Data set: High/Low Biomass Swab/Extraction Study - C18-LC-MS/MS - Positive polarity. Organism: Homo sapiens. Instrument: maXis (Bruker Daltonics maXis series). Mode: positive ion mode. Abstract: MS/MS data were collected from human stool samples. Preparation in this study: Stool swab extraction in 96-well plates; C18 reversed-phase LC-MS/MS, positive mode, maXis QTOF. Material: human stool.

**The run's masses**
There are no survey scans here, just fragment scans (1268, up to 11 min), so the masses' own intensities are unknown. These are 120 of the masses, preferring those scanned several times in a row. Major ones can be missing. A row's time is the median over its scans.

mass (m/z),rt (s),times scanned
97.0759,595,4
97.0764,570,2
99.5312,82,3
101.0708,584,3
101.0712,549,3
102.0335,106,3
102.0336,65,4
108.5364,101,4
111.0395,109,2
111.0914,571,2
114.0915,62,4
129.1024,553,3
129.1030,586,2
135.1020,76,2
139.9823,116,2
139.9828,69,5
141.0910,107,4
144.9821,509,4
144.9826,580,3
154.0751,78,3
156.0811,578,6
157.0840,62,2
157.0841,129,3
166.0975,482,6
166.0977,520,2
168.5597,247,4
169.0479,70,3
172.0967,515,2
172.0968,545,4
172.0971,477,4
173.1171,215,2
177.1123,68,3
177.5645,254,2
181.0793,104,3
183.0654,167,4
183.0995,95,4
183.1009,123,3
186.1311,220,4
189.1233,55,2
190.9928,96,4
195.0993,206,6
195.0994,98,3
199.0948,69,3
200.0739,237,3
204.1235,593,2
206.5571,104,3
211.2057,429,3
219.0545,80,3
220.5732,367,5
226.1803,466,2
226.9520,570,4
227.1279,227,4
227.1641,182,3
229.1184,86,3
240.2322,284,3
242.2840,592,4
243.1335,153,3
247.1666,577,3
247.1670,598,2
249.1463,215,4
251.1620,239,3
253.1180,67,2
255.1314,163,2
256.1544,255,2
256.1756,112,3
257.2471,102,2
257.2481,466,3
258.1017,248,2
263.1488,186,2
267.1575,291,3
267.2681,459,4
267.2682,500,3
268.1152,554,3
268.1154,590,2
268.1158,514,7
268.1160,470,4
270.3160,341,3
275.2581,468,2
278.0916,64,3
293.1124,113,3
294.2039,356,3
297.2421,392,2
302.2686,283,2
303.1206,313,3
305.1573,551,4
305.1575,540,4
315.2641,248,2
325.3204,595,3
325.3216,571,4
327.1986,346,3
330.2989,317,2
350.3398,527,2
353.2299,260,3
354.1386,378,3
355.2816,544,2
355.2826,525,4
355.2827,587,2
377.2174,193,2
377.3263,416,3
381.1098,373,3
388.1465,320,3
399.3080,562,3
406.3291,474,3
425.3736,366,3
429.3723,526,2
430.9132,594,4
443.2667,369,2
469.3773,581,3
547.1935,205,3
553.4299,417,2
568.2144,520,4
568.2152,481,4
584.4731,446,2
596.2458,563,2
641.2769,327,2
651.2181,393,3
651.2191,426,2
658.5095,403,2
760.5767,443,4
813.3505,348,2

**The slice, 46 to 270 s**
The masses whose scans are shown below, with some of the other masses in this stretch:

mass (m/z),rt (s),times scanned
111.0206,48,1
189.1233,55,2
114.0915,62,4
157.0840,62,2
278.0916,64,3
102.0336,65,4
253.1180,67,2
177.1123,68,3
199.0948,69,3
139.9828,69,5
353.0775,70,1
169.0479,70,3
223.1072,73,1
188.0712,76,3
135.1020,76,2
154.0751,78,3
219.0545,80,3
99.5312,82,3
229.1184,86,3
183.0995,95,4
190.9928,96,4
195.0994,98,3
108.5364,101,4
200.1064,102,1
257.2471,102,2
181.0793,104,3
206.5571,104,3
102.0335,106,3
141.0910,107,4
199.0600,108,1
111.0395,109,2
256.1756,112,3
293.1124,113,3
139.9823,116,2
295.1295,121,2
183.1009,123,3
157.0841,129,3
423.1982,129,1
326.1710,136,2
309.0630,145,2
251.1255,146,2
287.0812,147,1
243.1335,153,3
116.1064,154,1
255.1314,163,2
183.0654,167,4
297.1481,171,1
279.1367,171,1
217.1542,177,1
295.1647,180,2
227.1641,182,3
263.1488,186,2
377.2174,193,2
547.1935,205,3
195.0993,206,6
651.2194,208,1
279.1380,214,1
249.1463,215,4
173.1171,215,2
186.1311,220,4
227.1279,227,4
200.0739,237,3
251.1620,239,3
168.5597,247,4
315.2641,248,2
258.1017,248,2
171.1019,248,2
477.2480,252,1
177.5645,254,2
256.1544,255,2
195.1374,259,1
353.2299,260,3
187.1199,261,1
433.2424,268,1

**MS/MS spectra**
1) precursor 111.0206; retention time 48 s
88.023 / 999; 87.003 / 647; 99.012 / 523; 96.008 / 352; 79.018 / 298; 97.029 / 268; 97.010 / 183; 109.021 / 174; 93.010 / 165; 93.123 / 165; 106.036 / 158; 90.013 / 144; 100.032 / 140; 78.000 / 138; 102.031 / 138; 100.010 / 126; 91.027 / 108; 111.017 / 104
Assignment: Neutral losses: H2O to 93.010. Small ions: 96.008 C4H2NO2+. Formula: undetermined. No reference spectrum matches.

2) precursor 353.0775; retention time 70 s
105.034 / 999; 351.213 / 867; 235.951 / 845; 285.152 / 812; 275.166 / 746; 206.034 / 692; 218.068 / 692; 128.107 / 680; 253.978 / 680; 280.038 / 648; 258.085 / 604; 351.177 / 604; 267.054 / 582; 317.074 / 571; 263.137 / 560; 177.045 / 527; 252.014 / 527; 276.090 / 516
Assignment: Possibly a dimer of the ion at 177.045. Neutral losses: C6H8O6 to 177.045. Formula: undetermined. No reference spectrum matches.

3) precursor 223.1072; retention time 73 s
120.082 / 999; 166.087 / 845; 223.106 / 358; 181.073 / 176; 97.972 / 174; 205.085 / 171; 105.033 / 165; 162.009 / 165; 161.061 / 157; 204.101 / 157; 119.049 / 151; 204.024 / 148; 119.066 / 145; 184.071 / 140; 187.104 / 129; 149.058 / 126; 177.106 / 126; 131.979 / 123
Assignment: [M+H]+ of C11H14N2O3; a weak lead is Glycyl-phenylalanine, NCC(=O)NC(Cc1ccccc1)C(=O)O or something close to it. (p = 0.56). Likely class: Carboxylic acids and derivatives.
Peaks: 105.033 C7H5O+; 119.049 C8H7O+; 120.082 C8H10N+; 161.061 C10H9O2+ (loss of CH6N2O); 166.087 C9H12NO2+ (loss of C2H3NO); 223.106 C11H15N2O3+ precursor

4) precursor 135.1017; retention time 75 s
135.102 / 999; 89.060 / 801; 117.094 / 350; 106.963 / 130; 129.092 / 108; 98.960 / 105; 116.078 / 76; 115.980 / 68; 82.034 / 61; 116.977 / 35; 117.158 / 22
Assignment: C6H15O3+; most likely C6H14O3 as [M+H]+. No structure assigned. (p = 0.97).
Peaks: 89.060 C4H9O2+ (loss of C2H6O); 135.102 C6H15O3+ precursor
Ranked candidates for C6H14O3 [M+H]+: 2-(2-Ethoxyethoxy)ethanol, CCOCCOCCO (0.25); none of these (0.75)

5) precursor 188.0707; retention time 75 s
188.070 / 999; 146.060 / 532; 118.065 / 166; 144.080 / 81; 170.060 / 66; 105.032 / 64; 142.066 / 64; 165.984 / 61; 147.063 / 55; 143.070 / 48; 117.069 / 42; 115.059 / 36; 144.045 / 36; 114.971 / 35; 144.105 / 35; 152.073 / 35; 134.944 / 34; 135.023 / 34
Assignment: Ion formula C11H10NO2+; adduct and structure open. (p = 0.99).
Peaks: 117.069 C9H9+ (loss of C2HNO2); 118.065 C8H8N+ (loss of C3H2O2); 142.066 C10H8N+ (loss of CH2O2); 144.045 C9H6NO+ (loss of C2H4O); 144.080 C10H10N+ (loss of CO2); 146.060 C9H8NO+ (loss of C2H2O); 170.060 C11H8NO+ (loss of H2O); 188.070 C11H10NO2+ precursor

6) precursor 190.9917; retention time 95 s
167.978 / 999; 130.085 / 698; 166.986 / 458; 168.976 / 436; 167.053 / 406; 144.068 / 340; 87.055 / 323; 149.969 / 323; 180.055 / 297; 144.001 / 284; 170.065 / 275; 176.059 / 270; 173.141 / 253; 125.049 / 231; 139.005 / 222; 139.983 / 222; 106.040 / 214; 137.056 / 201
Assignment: Formula: undetermined. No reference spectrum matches.

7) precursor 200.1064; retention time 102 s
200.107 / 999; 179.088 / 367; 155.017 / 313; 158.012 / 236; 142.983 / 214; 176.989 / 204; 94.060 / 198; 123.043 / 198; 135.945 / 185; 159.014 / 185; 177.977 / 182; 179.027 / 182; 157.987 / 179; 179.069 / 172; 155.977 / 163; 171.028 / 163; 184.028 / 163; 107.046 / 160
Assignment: Tentative composition C13H14NO+. A better scan would help confirm this. Much of the strong signal is not assigned to this ion.

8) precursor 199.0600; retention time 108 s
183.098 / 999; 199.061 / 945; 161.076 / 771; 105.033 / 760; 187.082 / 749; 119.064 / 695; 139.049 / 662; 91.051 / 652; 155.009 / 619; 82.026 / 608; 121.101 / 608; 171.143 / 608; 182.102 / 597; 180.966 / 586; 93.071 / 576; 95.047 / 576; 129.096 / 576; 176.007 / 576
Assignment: Tentative composition C9H11O5+. A better scan would help confirm this. Much of the strong signal is not assigned to this ion.

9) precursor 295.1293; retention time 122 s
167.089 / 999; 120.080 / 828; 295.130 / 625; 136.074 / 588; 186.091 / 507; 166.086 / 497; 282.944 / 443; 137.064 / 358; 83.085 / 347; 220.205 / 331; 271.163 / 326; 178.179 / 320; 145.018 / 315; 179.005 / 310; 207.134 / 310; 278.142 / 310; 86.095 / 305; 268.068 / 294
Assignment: Tentative composition C14H19N2O5+. A better scan would help confirm this. Much of the strong signal is not assigned to this ion.

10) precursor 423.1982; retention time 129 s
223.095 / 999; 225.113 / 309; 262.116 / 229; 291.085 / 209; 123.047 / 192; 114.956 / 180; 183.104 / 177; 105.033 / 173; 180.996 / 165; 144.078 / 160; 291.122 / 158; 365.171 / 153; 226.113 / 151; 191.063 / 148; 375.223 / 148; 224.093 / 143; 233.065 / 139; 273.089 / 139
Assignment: Tentative composition C20H32NaO8+. A better scan would help confirm this.

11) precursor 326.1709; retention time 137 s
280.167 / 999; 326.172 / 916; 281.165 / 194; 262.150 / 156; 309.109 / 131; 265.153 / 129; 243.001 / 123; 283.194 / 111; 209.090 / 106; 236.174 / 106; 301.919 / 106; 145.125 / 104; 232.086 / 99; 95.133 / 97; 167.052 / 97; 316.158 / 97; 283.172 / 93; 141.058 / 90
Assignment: Neutral losses: CH2O2 to 280.167. Formula candidates: C15H24N3O5+ 0.24. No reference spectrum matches.

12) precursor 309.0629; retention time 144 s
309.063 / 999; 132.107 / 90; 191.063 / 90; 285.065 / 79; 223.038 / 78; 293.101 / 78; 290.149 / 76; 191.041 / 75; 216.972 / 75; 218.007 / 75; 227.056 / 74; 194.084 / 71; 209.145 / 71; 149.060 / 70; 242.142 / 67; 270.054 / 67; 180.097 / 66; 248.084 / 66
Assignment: Ion formula C9H20NaO6P2+; adduct and structure open. This ion alone may not settle the call.

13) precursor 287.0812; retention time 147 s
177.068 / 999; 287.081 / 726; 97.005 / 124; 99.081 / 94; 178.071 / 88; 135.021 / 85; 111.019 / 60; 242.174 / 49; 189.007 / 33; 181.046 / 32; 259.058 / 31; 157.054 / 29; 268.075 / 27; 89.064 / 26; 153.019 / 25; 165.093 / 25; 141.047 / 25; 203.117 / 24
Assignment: Likely CCC1(COP(C)(=O)OC)COP(C)(=O)OC1 (C9H20O6P2, [M+H]+). (p = 0.74). Likely class: Organooxygen compounds.
Peaks: 97.005 CH6O3P+; 99.081 C6H11O+; 111.019 C2H8O3P+; 135.021 C4H8O3P+; 177.068 C7H14O3P+ (piece *CC1(CC)COP(C)(=O)OC1); 287.081 C9H21O6P2+ precursor
Ranked candidates for C9H20O6P2 [M+H]+: CCC1(COP(C)(=O)OC)COP(C)(=O)OC1 (0.74); none of these (0.26)

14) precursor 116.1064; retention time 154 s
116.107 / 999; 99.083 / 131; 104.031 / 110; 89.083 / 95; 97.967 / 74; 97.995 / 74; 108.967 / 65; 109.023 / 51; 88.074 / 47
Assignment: Tentative composition C6H14NO+. A better scan would help confirm this.

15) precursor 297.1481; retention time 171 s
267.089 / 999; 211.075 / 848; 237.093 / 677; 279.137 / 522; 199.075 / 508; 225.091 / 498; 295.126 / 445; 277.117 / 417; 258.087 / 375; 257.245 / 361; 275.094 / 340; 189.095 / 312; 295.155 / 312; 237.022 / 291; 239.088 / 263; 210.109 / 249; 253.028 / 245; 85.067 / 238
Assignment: Tentative composition C19H21O3+. A better scan would help confirm this. Much of the strong signal is not assigned to this ion.

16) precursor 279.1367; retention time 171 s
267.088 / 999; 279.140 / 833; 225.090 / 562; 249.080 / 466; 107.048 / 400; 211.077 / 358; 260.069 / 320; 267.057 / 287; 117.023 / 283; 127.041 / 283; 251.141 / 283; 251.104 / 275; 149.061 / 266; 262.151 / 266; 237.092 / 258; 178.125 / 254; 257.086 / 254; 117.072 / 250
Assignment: Neutral losses: CO to 251.141, C2H4 to 251.104. Formula: undetermined. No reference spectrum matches.

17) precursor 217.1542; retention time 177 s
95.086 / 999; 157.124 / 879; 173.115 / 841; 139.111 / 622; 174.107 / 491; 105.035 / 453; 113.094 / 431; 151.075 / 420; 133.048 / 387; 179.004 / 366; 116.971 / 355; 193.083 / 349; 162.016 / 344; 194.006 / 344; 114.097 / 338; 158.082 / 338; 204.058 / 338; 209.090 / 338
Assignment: Small ions: 157.124 C9H17O2+, 95.086 C7H11+. Formula: undetermined. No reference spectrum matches.

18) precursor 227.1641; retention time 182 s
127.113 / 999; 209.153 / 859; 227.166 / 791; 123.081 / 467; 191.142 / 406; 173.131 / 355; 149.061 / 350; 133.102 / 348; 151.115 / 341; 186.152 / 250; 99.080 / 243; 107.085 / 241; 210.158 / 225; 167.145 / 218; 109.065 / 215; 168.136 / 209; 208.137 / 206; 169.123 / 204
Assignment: Ion formula C13H23O3+; adduct and structure open. (p = 0.94).
Peaks: 99.080 C6H11O+; 107.085 C8H11+; 109.065 C7H9O+; 123.081 C8H11O+; 127.113 C8H15O+; 133.102 C10H13+; 167.145 C11H19O+ (loss of C2H4O2); 169.123 C10H17O2+ (loss of C3H6O); 191.142 C13H19O+ (loss of 2 H2O); 209.153 C13H21O2+ (loss of H2O); 227.166 C13H23O3+ precursor
Ranked candidates for C13H22O3 [M+H]+: 6,6-dimethyl-2,5,10-undecanetrione, CC(=O)CCCC(C)(C)C(=O)CCC(C)=O (0.10); 4-(3,3-dihydroxybutyl)-3,5,5-trimethylcyclohex-2-en-1-one, CC1=CC(=O)CC(C)(C)C1CCC(C)(O)O (0.05); none of these (0.85)

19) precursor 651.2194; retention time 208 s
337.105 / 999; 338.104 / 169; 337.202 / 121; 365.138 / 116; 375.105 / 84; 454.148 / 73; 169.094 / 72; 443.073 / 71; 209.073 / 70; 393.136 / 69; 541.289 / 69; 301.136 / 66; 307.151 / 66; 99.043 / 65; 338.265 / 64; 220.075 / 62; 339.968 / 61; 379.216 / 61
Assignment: Tentative composition C36H36NaO10+. This ion alone may not settle the call. (p = 0.66).
Peaks: 393.136 C23H21O6+

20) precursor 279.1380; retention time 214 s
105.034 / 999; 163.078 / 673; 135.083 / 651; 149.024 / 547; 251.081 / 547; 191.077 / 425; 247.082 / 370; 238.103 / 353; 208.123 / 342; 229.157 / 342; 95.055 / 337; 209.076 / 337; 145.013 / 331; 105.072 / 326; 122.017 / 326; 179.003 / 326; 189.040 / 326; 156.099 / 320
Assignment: Formula candidates: C11H23N2O4S+ 0.17. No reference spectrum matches.

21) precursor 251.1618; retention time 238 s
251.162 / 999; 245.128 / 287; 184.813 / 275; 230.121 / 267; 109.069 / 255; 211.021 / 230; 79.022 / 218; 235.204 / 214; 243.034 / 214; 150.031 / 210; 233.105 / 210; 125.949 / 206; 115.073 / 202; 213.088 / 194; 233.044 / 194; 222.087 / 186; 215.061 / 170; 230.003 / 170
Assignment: Tentative composition C13H24NaO3+. Much of the strong signal is not assigned to this ion.

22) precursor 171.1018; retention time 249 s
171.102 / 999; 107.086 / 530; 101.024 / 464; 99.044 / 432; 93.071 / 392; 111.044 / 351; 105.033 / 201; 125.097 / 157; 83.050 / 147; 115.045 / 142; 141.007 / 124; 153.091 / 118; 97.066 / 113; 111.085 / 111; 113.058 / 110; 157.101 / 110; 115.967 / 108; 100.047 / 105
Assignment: Ion formula C9H15O3+; adduct and structure open. (p = 0.97).
Peaks: 83.050 C5H7O+ (loss of C4H8O2); 93.071 C7H9+ (loss of C2H6O3); 97.066 C6H9O+ (loss of C3H6O2); 99.044 C5H7O2+ (loss of C4H8O); 101.024 C4H5O3+ (loss of C5H10); 105.033 C7H5O+; 107.086 C8H11+ (loss of CH2O2 + H2O); 111.044 C6H7O2+ (loss of C3H8O); 113.058 C6H9O2+ (loss of C3H6O); 125.097 C8H13O+ (loss of CH2O2); 153.091 C9H13O2+ (loss of H2O); 171.102 C9H15O3+ precursor

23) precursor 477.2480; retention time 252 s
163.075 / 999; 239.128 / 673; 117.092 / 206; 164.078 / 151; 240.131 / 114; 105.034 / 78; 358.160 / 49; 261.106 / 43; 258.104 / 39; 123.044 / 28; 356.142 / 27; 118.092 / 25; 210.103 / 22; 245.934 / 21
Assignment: Ion formula C26H37O8+; adduct and structure open. (p = 0.99). Likely class: Benzene and substituted derivatives.
Peaks: 105.034 C7H5O+; 117.092 C6H13O2+; 163.075 C10H11O2+; 239.128 C13H19O4+

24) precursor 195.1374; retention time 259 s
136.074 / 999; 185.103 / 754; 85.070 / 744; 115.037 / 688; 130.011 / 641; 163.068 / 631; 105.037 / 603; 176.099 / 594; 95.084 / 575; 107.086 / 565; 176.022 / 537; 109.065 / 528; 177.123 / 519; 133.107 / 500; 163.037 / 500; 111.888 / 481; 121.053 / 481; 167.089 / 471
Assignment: Ion formula C12H19O2+; adduct and structure open. A better scan would help confirm this. Much of the strong signal is not assigned to this ion.

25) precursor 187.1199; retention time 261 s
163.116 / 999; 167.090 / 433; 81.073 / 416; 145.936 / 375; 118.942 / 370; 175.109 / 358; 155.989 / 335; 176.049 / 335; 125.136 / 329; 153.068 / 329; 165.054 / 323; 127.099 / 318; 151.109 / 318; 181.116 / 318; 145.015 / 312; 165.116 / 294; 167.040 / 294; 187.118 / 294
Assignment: Tentative composition C10H16N2Na+. This ion alone may not settle the call. Much of the strong signal is not assigned to this ion.

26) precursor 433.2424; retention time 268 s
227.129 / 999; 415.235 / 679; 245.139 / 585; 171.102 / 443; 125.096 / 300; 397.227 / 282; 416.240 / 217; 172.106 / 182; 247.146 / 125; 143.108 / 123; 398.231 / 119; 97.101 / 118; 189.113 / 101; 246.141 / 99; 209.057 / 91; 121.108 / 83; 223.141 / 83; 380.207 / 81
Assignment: Tentative composition C21H37O9+.
Peaks: 97.101 C7H13+; 125.096 C8H13O+; 143.108 C8H15O2+; 171.102 C9H15O3+; 189.113 C9H17O4+; 227.129 C12H19O4+; 245.139 C12H21O5+; 415.235 C21H35O8+ (loss of H2O)

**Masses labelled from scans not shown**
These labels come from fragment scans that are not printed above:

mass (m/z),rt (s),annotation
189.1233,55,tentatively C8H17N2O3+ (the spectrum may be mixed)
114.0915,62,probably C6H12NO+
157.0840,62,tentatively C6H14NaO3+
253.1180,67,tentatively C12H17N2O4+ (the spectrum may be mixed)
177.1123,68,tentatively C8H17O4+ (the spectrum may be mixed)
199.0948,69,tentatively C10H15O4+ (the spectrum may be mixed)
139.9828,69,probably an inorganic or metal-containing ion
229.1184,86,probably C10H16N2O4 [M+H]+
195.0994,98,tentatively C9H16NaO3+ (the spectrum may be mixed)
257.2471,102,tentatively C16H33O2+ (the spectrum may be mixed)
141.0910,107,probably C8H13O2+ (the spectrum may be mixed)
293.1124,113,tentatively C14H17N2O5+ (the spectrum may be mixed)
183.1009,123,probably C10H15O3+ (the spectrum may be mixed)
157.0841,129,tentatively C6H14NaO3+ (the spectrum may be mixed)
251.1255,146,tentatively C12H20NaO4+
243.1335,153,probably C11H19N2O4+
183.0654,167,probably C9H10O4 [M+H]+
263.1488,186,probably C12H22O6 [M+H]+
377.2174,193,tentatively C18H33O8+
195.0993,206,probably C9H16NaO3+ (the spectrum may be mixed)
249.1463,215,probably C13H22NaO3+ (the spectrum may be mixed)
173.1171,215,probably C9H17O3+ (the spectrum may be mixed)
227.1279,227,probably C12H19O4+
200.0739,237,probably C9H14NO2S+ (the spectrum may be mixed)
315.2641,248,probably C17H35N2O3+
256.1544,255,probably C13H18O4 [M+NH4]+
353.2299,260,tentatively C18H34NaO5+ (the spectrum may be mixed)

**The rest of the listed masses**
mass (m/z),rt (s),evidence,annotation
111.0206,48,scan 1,no label
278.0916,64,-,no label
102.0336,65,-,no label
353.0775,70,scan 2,no label
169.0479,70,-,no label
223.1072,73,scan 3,"tentatively Glycyl-phenylalanine or an isomer, C11H14N2O3 [M+H]+"
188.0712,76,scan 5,C11H10NO2+
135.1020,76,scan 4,probably C6H14O3 [M+H]+
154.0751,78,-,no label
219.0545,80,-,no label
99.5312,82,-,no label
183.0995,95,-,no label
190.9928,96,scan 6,no label
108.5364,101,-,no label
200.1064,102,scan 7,tentatively C13H14NO+ (the spectrum may be mixed)
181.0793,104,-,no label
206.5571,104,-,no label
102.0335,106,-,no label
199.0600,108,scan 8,tentatively C9H11O5+ (the spectrum may be mixed)
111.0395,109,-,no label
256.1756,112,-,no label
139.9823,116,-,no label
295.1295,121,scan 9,tentatively C14H19N2O5+ (the spectrum may be mixed)
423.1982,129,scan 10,tentatively C20H32NaO8+
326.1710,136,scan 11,no label
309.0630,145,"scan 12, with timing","probably [M+Na]+ of the molecule that gives 287.0812 (likely CCC1(COP(C)(=O)OC)COP(C)(=O)OC1), usually a lab contaminant"
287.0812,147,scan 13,"likely CCC1(COP(C)(=O)OC)COP(C)(=O)OC1, C9H20O6P2 [M+H]+, usually a lab contaminant"
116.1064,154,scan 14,tentatively C6H14NO+
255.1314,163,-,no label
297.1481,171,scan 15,tentatively C19H21O3+ (the spectrum may be mixed)
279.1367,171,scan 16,no label
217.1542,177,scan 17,no label
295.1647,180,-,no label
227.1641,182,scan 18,C13H23O3+
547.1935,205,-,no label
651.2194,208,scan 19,tentatively C36H36NaO10+
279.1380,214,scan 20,no label
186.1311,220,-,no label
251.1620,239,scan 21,tentatively C13H24NaO3+ (the spectrum may be mixed)
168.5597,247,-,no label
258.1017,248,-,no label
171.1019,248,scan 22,C9H15O3+
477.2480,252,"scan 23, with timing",probably [2M+H]+ of the molecule that gives 256.1544 (C13H18O4)
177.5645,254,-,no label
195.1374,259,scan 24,probably C12H19O2+ (the spectrum may be mixed)
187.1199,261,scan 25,tentatively C10H16N2Na+ (the spectrum may be mixed)
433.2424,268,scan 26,tentatively C21H37O9+

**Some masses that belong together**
- At 147 s, 2 masses probably come from one molecule, likely CCC1(COP(C)(=O)OC)COP(C)(=O)OC1 (C9H20O6P2), usually a lab contaminant: 287.0812 [M+H]+ and 309.0630 [M+Na]+.
- At 255 s, 2 masses probably come from one molecule, C13H18O4: 256.1544 [M+NH4]+ and 477.2480 [2M+H]+.